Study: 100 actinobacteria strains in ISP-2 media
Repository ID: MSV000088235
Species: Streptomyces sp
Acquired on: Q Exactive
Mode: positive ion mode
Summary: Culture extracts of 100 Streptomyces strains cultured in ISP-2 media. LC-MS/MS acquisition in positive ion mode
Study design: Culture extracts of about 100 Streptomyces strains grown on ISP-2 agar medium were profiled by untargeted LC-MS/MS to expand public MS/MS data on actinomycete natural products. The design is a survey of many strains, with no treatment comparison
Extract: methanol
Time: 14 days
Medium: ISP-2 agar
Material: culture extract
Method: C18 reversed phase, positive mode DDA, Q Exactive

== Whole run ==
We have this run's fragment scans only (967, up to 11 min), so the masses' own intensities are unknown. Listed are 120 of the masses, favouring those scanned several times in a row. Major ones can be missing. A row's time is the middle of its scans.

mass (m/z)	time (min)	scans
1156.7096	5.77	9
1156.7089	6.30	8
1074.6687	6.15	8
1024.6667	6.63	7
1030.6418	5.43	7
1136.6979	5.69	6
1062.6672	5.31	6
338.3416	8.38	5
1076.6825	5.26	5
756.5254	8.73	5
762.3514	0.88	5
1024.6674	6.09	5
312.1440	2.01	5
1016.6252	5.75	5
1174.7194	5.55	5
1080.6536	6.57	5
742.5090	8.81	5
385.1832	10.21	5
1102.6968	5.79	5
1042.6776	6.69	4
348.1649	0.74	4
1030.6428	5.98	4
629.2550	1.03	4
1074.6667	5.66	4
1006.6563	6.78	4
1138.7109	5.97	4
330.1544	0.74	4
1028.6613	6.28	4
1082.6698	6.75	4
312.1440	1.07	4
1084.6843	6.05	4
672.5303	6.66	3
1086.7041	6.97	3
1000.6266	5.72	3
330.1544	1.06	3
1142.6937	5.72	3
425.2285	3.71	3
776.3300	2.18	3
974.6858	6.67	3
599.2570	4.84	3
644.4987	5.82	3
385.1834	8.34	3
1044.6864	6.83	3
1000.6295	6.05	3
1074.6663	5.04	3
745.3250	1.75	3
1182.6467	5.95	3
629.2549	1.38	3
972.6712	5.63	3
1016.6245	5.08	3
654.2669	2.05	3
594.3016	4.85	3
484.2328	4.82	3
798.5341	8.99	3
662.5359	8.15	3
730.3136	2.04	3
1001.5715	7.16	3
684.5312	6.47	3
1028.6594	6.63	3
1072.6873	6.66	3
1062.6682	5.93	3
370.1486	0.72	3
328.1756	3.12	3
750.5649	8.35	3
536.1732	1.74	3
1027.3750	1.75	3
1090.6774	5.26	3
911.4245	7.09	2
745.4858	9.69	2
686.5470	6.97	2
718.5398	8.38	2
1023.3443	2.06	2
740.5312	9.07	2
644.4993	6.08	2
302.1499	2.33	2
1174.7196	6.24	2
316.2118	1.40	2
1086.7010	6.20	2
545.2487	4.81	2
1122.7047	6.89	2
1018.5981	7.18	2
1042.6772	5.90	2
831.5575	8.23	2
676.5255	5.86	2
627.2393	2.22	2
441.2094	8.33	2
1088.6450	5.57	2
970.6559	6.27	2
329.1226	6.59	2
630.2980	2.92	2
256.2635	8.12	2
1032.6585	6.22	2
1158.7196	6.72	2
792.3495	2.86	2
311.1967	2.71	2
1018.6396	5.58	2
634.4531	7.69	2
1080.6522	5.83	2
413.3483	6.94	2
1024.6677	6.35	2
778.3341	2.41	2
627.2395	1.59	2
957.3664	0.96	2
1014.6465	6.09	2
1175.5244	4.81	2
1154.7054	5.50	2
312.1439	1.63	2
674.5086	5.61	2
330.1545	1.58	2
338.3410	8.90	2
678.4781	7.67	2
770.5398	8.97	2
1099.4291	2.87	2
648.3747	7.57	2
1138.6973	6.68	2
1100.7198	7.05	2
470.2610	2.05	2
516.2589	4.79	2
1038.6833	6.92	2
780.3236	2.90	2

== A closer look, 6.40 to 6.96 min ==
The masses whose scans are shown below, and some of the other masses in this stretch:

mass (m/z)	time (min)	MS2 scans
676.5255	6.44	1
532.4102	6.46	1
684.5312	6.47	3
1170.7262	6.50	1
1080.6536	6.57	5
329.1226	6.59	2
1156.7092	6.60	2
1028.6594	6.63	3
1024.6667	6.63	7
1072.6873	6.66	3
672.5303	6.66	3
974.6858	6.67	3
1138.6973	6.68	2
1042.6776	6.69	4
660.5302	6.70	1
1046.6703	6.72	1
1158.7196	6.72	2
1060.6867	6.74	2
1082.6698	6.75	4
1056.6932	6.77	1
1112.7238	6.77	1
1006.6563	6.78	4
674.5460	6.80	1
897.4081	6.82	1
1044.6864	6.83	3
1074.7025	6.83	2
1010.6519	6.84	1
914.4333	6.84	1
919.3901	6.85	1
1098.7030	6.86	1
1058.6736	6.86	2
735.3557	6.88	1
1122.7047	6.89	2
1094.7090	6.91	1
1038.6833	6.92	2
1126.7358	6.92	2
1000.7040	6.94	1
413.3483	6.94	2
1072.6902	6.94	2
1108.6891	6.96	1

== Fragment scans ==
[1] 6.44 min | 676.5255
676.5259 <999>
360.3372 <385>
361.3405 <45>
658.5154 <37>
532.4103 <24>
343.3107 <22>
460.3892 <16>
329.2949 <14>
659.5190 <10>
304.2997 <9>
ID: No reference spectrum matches. Candidate ion formulas, none certain: C39H70N3O6+, score 0.78. If right, neutral C39H69N3O6, [M+H]+. Under C39H70N3O6+: assigned ions: 658.5154 C39H68N3O5+, 532.4103 C31H54N3O4+, 460.3892 C28H50N3O2+, 360.3372 C23H42N3+, 343.3107 C23H39N2+.

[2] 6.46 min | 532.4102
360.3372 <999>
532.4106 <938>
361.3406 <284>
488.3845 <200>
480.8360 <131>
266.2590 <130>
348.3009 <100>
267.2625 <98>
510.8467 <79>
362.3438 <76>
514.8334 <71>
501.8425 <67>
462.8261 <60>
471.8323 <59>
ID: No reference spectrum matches. Candidate ion formulas, none certain: C31H54N3O4+, score 0.09.

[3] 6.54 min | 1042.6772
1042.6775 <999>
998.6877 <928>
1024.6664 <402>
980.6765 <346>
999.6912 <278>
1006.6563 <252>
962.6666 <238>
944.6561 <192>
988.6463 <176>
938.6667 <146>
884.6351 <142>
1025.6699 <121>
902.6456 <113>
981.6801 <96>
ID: Ion C54H96N3O16+, likely [M+H]+ of C54H95N3O16; structure open. Estimated probability 0.93. Likely class: Macrolides and analogues.
Peak assignments: m/z 1042.6775 C54H96N3O16+ precursor; m/z 1024.6664 C54H94N3O15+ loss of H2O; m/z 1006.6563 C54H92N3O14+ loss of 2 H2O; m/z 998.6877 C53H96N3O14+ loss of CO2; m/z 988.6463 C54H90N3O13+ loss of 3 H2O; m/z 980.6765 C53H94N3O13+ loss of CH2O3; m/z 962.6666 C53H92N3O12+ loss of CH4O4; m/z 944.6561 C53H90N3O11+; m/z 938.6667 C51H92N3O12+

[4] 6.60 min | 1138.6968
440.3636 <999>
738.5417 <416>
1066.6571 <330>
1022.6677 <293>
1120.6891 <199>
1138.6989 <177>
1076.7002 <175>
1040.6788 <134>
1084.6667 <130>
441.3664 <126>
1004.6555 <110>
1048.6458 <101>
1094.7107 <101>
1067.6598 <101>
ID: Ion C57H101N3NaO18+, likely [M+Na]+ of C57H101N3O18; structure open. This scan alone may not settle the call. Estimated probability 0.70.
Peak assignments: m/z 1138.6989 C57H101N3NaO18+ precursor; m/z 1120.6891 C57H99N3NaO17+ loss of H2O; m/z 1094.7107 C56H101N3NaO16+ loss of CO2; m/z 1076.7002 C56H99N3NaO15+ loss of CH2O3

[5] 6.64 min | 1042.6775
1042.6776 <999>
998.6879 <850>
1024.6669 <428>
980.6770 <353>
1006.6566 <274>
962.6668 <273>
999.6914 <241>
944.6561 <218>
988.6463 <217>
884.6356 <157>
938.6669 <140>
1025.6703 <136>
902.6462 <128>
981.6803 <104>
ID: Ion C54H96N3O16+, likely [M+H]+ of C54H95N3O16; structure open. Estimated probability 0.93.
Peak assignments: m/z 1042.6776 C54H96N3O16+ precursor; m/z 1024.6669 C54H94N3O15+ loss of H2O; m/z 1006.6566 C54H92N3O14+ loss of 2 H2O; m/z 998.6879 C53H96N3O14+ loss of CO2; m/z 988.6463 C54H90N3O13+ loss of 3 H2O; m/z 980.6770 C53H94N3O13+ loss of CH2O3; m/z 962.6668 C53H92N3O12+ loss of CH4O4; m/z 944.6561 C53H90N3O11+; m/z 938.6669 C51H92N3O12+; m/z 902.6462 C51H88N3O10+; m/z 884.6356 C51H86N3O9+

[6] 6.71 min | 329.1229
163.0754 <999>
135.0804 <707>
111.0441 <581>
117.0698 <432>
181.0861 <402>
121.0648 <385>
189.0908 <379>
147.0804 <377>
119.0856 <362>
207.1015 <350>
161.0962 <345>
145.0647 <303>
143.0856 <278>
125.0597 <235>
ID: Ion C15H21O8+, likely [M+H]+ of C15H20O8; structure open. Estimated probability 0.89.
Peak assignments: m/z 207.1015 C12H15O3+; m/z 189.0908 C12H13O2+; m/z 181.0861 C10H13O3+; m/z 163.0754 C10H11O2+; m/z 161.0962 C11H13O+; m/z 147.0804 C10H11O+; m/z 145.0647 C10H9O+; m/z 143.0856 C11H11+; m/z 135.0804 C9H11O+; m/z 125.0597 C7H9O2+; m/z 121.0648 C8H9O+; m/z 119.0856 C9H11+; m/z 117.0698 C9H9+; m/z 111.0441 C6H7O2+

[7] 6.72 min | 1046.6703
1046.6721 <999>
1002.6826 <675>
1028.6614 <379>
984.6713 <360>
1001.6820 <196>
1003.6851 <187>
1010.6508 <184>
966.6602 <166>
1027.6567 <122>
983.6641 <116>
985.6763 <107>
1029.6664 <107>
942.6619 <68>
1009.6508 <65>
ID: Best ion formula, uncertain: C53H96N3O17+. Another ion of the same compound would help confirm this. Estimated probability 0.51.
Peak assignments: m/z 1046.6721 C53H96N3O17+ precursor; m/z 1028.6614 C53H94N3O16+ loss of H2O; m/z 1027.6567 C53H93N3O16+•; m/z 1010.6508 C53H92N3O15+ loss of 2 H2O; m/z 1002.6826 C52H96N3O15+ loss of CO2; m/z 984.6713 C52H94N3O14+ loss of CH2O3; m/z 966.6602 C52H92N3O13+ loss of CH4O4; m/z 942.6619 C50H92N3O13+

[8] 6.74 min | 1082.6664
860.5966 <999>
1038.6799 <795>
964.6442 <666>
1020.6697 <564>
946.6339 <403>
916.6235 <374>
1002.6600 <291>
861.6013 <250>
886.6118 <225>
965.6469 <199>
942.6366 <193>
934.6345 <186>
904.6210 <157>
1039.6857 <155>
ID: Tentatively Niphithricin A, Copiamycin, CNC(=N)NCCCC=CCCCC(C)CC(C)C1OC(=O)C=CC(C)C(O)CC(O)C(C)C(O)CCC(C)C(O)CC2(O)OC(CC(OC(=O)CC(=O)O)CC(O)CC(O)C(C)C(O)C=CC1C)CC(O)C2O or a related isomer (C54H95N3O17, [M+Na]+). The selected precursor is its M+2 isotope peak. Estimated probability 0.55.

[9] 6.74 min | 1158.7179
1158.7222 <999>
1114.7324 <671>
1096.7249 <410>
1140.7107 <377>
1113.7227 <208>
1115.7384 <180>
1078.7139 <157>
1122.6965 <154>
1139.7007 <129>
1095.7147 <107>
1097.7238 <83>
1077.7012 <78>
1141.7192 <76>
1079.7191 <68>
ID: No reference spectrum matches. No confident formula. Precursor loses H2O to 1140.7107, 2 H2O to 1122.6965, CO2 to 1114.7324.

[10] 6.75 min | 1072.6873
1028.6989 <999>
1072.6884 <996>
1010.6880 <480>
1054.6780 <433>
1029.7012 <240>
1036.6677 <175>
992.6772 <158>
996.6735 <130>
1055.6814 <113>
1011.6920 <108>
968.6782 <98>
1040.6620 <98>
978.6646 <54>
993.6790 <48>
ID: Ion C55H98N3O17+, likely [M+H]+ of C55H97N3O17; structure open. Estimated probability 0.88.
Peak assignments: m/z 1072.6884 C55H98N3O17+ precursor; m/z 1054.6780 C55H96N3O16+ loss of H2O; m/z 1040.6620 C54H94N3O16+ loss of CH4O; m/z 1036.6677 C55H94N3O15+ loss of 2 H2O; m/z 1028.6989 C54H98N3O15+ loss of CO2; m/z 1010.6880 C54H96N3O14+ loss of CH2O3; m/z 996.6735 C53H94N3O14+ loss of C2H4O3; m/z 992.6772 C54H94N3O13+ loss of CH4O4; m/z 978.6646 C53H92N3O13+ loss of C2H6O4; m/z 968.6782 C52H94N3O13+

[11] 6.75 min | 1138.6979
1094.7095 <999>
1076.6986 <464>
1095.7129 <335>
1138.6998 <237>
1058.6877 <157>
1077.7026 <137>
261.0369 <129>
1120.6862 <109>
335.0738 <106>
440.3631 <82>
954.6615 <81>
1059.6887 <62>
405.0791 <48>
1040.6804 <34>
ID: Ion C57H101N3NaO18+, likely [M+Na]+ of C57H101N3O18; structure open. Estimated probability 0.75.
Peak assignments: m/z 1138.6998 C57H101N3NaO18+ precursor; m/z 1120.6862 C57H99N3NaO17+ loss of H2O; m/z 1094.7095 C56H101N3NaO16+ loss of CO2; m/z 1076.6986 C56H99N3NaO15+ loss of CH2O3; m/z 1058.6877 C56H97N3NaO14+ loss of CH4O4; m/z 261.0369 C11H10NaO6+
Structure candidates for C57H101N3O18 [M+Na]+, most likely first: Guanidylfungin B, CC(=CCCCCCNC(=N)N)CC(C)C1OC(=O)C(C)C(OC(=O)CC(=O)O)C=CC(C)C(O)CC(O)C(C)C(O)CCC(C)C(O)CC2(O)OC(CC(O)CC(O)CC(O)C(C)C(O)C(C)=CCCC1C)CC(O)C2O: 0.14; CC(=CCCCCCNC(=N)N)CC(C)C1OC(=O)C(C)C(O)C=CC(C)C(O)CC(O)C(C)C(O)CCC(C)C(O)CC2(O)OC(CC(OC(=O)CC(=O)O)CC(O)CC(O)C(C)C(O)C(C)=CCCC1C)CC(O)C2O: 0.04; none of these: 0.82

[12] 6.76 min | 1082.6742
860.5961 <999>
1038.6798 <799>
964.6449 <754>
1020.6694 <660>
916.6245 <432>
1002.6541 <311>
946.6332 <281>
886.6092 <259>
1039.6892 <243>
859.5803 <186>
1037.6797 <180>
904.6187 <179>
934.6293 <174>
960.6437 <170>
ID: Best ion formula, uncertain: C54H97N3NaO17+. Another ion of the same compound would help confirm this. Estimated probability 0.70.
Peak assignments: m/z 1038.6798 C53H97N3NaO15+ loss of CO2; m/z 1020.6694 C53H95N3NaO14+ loss of CH2O3; m/z 859.5803 C46H83O14+

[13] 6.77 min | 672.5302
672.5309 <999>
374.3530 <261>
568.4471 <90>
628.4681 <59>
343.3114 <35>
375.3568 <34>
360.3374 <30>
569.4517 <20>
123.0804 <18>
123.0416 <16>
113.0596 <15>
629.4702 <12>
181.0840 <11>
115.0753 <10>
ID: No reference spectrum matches. Candidate ion formulas, none certain: C40H70N3O5+, score 0.17.

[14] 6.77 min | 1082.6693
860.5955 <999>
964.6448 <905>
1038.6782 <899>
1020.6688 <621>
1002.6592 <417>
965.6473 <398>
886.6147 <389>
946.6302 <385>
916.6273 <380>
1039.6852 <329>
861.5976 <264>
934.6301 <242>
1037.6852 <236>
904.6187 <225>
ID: Best ion formula, uncertain: C54H97N3NaO17+. Another ion of the same compound would help confirm this. Estimated probability 0.64.
Peak assignments: m/z 1038.6782 C53H97N3NaO15+ loss of CO2; m/z 1020.6688 C53H95N3NaO14+ loss of CH2O3; m/z 1002.6592 C53H93N3NaO13+ loss of CH4O4

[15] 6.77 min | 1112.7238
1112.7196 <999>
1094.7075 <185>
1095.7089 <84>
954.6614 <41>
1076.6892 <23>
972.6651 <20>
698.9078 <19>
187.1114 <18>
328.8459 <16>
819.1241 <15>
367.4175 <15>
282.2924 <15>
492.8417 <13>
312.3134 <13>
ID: Best ion formula, uncertain: C58H102N3O17+. Another ion of the same compound would help confirm this. Estimated probability 0.61.
Peak assignments: m/z 1112.7196 C58H102N3O17+ precursor; m/z 1094.7075 C58H100N3O16+ loss of H2O; m/z 972.6651 C52H94NO15+; m/z 187.1114 C13H15O+

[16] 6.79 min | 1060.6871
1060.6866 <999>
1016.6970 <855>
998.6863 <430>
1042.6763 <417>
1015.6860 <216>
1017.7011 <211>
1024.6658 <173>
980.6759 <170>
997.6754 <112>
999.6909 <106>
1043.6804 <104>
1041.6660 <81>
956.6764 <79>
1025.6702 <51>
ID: Best ion formula, uncertain: C54H98N3O17+. Another ion of the same compound would help confirm this. Estimated probability 0.84.
Peak assignments: m/z 1060.6866 C54H98N3O17+ precursor; m/z 1042.6763 C54H96N3O16+ loss of H2O; m/z 1024.6658 C54H94N3O15+ loss of 2 H2O; m/z 1016.6970 C53H98N3O15+ loss of CO2; m/z 1015.6860 C53H97N3O15+•; m/z 998.6863 C53H96N3O14+ loss of CH2O3; m/z 980.6759 C53H94N3O13+ loss of CH4O4; m/z 956.6764 C51H94N3O13+

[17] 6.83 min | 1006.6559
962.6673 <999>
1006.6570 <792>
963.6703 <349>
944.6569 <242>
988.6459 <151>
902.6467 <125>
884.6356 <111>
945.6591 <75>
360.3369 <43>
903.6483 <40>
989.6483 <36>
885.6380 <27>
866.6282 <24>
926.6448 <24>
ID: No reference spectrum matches. No confident formula. Precursor loses H2O to 988.6459, CO2 to 962.6673.

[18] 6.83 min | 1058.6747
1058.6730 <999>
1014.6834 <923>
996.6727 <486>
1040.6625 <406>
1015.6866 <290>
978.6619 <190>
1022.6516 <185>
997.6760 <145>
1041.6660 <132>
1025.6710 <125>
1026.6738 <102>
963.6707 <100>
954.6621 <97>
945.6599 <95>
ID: Likely Niphithricin A, Copiamycin, CNC(=N)NCCCC=CCCCC(C)CC(C)C1OC(=O)C=CC(C)C(O)CC(O)C(C)C(O)CCC(C)C(O)CC2(O)OC(CC(OC(=O)CC(=O)O)CC(O)CC(O)C(C)C(O)C=CC1C)CC(O)C2O or a close isomer (C54H95N3O17, [M+H]+). Estimated probability 0.74.
Peak assignments: m/z 1058.6730 C54H96N3O17+ precursor; m/z 1040.6625 C54H94N3O16+ loss of H2O; m/z 1022.6516 C54H92N3O15+ loss of 2 H2O; m/z 1014.6834 C53H96N3O15+ loss of CO2; m/z 996.6727 C53H94N3O14+ loss of CH2O3; m/z 978.6619 C53H92N3O13+ loss of CH4O4; m/z 954.6621 C51H92N3O13+; m/z 945.6599 C50H93N2O14+
Structure candidates for C54H95N3O17 [M+H]+, most likely first: Niphithricin A, Copiamycin, CNC(=N)NCCCC=CCCCC(C)CC(C)C1OC(=O)C=CC(C)C(O)CC(O)C(C)C(O)CCC(C)C(O)CC2(O)OC(CC(OC(=O)CC(=O)O)CC(O)CC(O)C(C)C(O)C=CC1C)CC(O)C2O: 0.35; none of these: 0.65

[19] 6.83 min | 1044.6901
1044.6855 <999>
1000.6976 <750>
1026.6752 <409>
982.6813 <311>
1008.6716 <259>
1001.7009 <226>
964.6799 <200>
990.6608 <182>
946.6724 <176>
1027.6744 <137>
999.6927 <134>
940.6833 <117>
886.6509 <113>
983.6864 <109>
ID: Best ion formula, uncertain: C54H96N3O16+. The selected precursor is its M+2 isotope peak.

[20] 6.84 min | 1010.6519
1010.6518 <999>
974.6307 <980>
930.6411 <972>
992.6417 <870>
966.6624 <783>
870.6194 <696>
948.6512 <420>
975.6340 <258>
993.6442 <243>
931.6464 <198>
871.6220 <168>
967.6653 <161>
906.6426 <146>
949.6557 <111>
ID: Best ion formula, uncertain: C53H92N3O15+. Another ion of the same compound would help confirm this. Estimated probability 0.53.
Peak assignments: m/z 1010.6518 C53H92N3O15+ precursor; m/z 992.6417 C53H90N3O14+ loss of H2O; m/z 974.6307 C53H88N3O13+ loss of 2 H2O; m/z 966.6624 C52H92N3O13+ loss of CO2; m/z 948.6512 C52H90N3O12+ loss of CH2O3; m/z 930.6411 C52H88N3O11+ loss of CH4O4; m/z 906.6426 C50H88N3O11+

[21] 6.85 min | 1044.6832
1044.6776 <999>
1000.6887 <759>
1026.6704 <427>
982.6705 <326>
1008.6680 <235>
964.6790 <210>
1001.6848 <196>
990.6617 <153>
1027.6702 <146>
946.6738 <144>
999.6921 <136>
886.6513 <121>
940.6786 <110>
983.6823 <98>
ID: Ion formula C54H96N3O16+; adduct and structure open. The selected precursor is its M+2 isotope peak.

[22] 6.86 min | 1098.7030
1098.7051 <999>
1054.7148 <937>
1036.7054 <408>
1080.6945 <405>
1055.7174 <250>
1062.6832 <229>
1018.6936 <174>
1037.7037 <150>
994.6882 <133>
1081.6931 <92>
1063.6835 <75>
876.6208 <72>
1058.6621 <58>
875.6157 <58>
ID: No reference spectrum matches. No confident formula. Precursor loses H2O to 1080.6945, 2 H2O to 1062.6832, CO2 to 1054.7148.

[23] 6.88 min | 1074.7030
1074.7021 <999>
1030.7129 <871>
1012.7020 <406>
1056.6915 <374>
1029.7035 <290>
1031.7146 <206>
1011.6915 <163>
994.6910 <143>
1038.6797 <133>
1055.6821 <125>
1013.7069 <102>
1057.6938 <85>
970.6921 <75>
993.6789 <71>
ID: Best ion formula, uncertain: C52H92N13O11+. Estimated probability 0.51.
Peak assignments: m/z 1074.7021 C52H92N13O11+ precursor; m/z 1056.6915 C52H90N13O10+ loss of H2O; m/z 1055.6821 C52H89N13O10+•; m/z 1038.6797 C52H88N13O9+ loss of 2 H2O; m/z 1030.7129 C51H92N13O9+ loss of CO2; m/z 1029.7035 C51H91N13O9+•; m/z 1012.7020 C51H90N13O8+ loss of CH2O3; m/z 993.6789 C48H89N12O10+ loss of C4H3NO

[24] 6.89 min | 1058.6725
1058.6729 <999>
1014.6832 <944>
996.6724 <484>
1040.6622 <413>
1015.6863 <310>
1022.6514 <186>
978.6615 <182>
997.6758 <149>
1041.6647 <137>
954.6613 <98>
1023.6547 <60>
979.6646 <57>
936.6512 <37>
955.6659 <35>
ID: Likely Niphithricin A, Copiamycin, CNC(=N)NCCCC=CCCCC(C)CC(C)C1OC(=O)C=CC(C)C(O)CC(O)C(C)C(O)CCC(C)C(O)CC2(O)OC(CC(OC(=O)CC(=O)O)CC(O)CC(O)C(C)C(O)C=CC1C)CC(O)C2O or a close isomer (C54H95N3O17, [M+H]+). Estimated probability 0.77. Likely class: Macrolides and analogues.
Peak assignments: m/z 1058.6729 C54H96N3O17+ precursor; m/z 1040.6622 C54H94N3O16+ loss of H2O; m/z 1022.6514 C54H92N3O15+ loss of 2 H2O; m/z 1014.6832 C53H96N3O15+ loss of CO2; m/z 996.6724 C53H94N3O14+ loss of CH2O3; m/z 978.6615 C53H92N3O13+ loss of CH4O4; m/z 954.6613 C51H92N3O13+
Structure candidates for C54H95N3O17 [M+H]+, most likely first: Niphithricin A, Copiamycin, CNC(=N)NCCCC=CCCCC(C)CC(C)C1OC(=O)C=CC(C)C(O)CC(O)C(C)C(O)CCC(C)C(O)CC2(O)OC(CC(OC(=O)CC(=O)O)CC(O)CC(O)C(C)C(O)C=CC1C)CC(O)C2O: 0.36; none of these: 0.64

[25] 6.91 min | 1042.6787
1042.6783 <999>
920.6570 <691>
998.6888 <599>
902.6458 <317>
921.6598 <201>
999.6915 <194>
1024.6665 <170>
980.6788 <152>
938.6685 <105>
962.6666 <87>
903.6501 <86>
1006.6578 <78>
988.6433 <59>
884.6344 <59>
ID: Ion C54H96N3O16+, likely [M+H]+ of C54H95N3O16; structure open. Estimated probability 0.89. Likely class: Macrolides and analogues.
Peak assignments: m/z 1042.6783 C54H96N3O16+ precursor; m/z 1024.6665 C54H94N3O15+ loss of H2O; m/z 1006.6578 C54H92N3O14+ loss of 2 H2O; m/z 998.6888 C53H96N3O14+ loss of CO2; m/z 988.6433 C54H90N3O13+ loss of 3 H2O; m/z 980.6788 C53H94N3O13+ loss of CH2O3; m/z 962.6666 C53H92N3O12+ loss of CH4O4; m/z 938.6685 C51H92N3O12+; m/z 920.6570 C51H90N3O11+

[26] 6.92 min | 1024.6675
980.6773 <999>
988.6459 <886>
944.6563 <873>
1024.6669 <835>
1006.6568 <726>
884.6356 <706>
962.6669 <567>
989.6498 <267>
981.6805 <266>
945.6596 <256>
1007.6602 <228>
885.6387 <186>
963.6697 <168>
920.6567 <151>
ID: This mass peaks at the same time as that of scan 3, and the two masses fit one molecule, C54H95N3O16, as [M+H]+ there and [M+H-H2O]+ here. So this ion is probably C54H94N3O15+.
Peak assignments: m/z 1024.6669 C54H94N3O15+ precursor; m/z 1006.6568 C54H92N3O14+ loss of H2O; m/z 988.6459 C54H90N3O13+ loss of 2 H2O; m/z 980.6773 C53H94N3O13+ loss of CO2; m/z 962.6669 C53H92N3O12+ loss of CH2O3; m/z 944.6563 C53H90N3O11+ loss of CH4O4; m/z 920.6567 C51H90N3O11+; m/z 884.6356 C51H86N3O9+

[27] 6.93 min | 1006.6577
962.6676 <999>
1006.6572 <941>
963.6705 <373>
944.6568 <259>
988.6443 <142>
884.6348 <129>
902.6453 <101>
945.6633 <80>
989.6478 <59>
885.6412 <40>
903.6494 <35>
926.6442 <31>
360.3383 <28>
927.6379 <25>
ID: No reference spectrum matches. No confident formula. Precursor loses H2O to 988.6443, CO2 to 962.6676.

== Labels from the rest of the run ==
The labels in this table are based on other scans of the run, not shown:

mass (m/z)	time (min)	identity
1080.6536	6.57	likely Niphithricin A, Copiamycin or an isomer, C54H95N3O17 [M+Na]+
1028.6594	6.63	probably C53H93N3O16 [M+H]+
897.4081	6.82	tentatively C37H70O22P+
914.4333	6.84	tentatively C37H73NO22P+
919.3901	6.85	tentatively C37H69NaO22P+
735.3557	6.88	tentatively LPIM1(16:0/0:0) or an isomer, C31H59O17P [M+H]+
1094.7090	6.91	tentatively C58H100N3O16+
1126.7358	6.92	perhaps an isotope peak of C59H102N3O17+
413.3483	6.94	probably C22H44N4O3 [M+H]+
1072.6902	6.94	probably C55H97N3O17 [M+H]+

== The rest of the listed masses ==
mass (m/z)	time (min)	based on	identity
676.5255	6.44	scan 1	unknown
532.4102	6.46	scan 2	unknown
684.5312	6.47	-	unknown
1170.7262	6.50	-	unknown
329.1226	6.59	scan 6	probably C15H20O8 [M+H]+
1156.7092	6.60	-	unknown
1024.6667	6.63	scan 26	probably C54H93N3O15 [M+H]+
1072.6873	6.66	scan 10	probably C55H97N3O17 [M+H]+
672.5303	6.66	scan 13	unknown
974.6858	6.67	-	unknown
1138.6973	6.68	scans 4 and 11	probably C57H101N3O18 [M+Na]+
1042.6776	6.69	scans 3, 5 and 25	probably C54H95N3O16 [M+H]+
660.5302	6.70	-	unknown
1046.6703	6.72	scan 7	tentatively C53H96N3O17+
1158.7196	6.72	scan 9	unknown
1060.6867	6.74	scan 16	tentatively C54H98N3O17+
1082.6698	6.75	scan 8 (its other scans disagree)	perhaps an isotope peak of C54H95N3NaO17+
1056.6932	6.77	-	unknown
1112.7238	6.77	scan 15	tentatively C58H102N3O17+
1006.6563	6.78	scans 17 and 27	unknown
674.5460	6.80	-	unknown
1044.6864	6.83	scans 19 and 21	perhaps an isotope peak of C54H96N3O16+
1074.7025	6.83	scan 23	tentatively C52H92N13O11+
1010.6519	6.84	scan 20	tentatively C53H92N3O15+
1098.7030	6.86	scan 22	unknown
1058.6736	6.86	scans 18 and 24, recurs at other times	likely Niphithricin A, Copiamycin or an isomer, C54H95N3O17 [M+H]+ (perhaps background, or a peak's tail)
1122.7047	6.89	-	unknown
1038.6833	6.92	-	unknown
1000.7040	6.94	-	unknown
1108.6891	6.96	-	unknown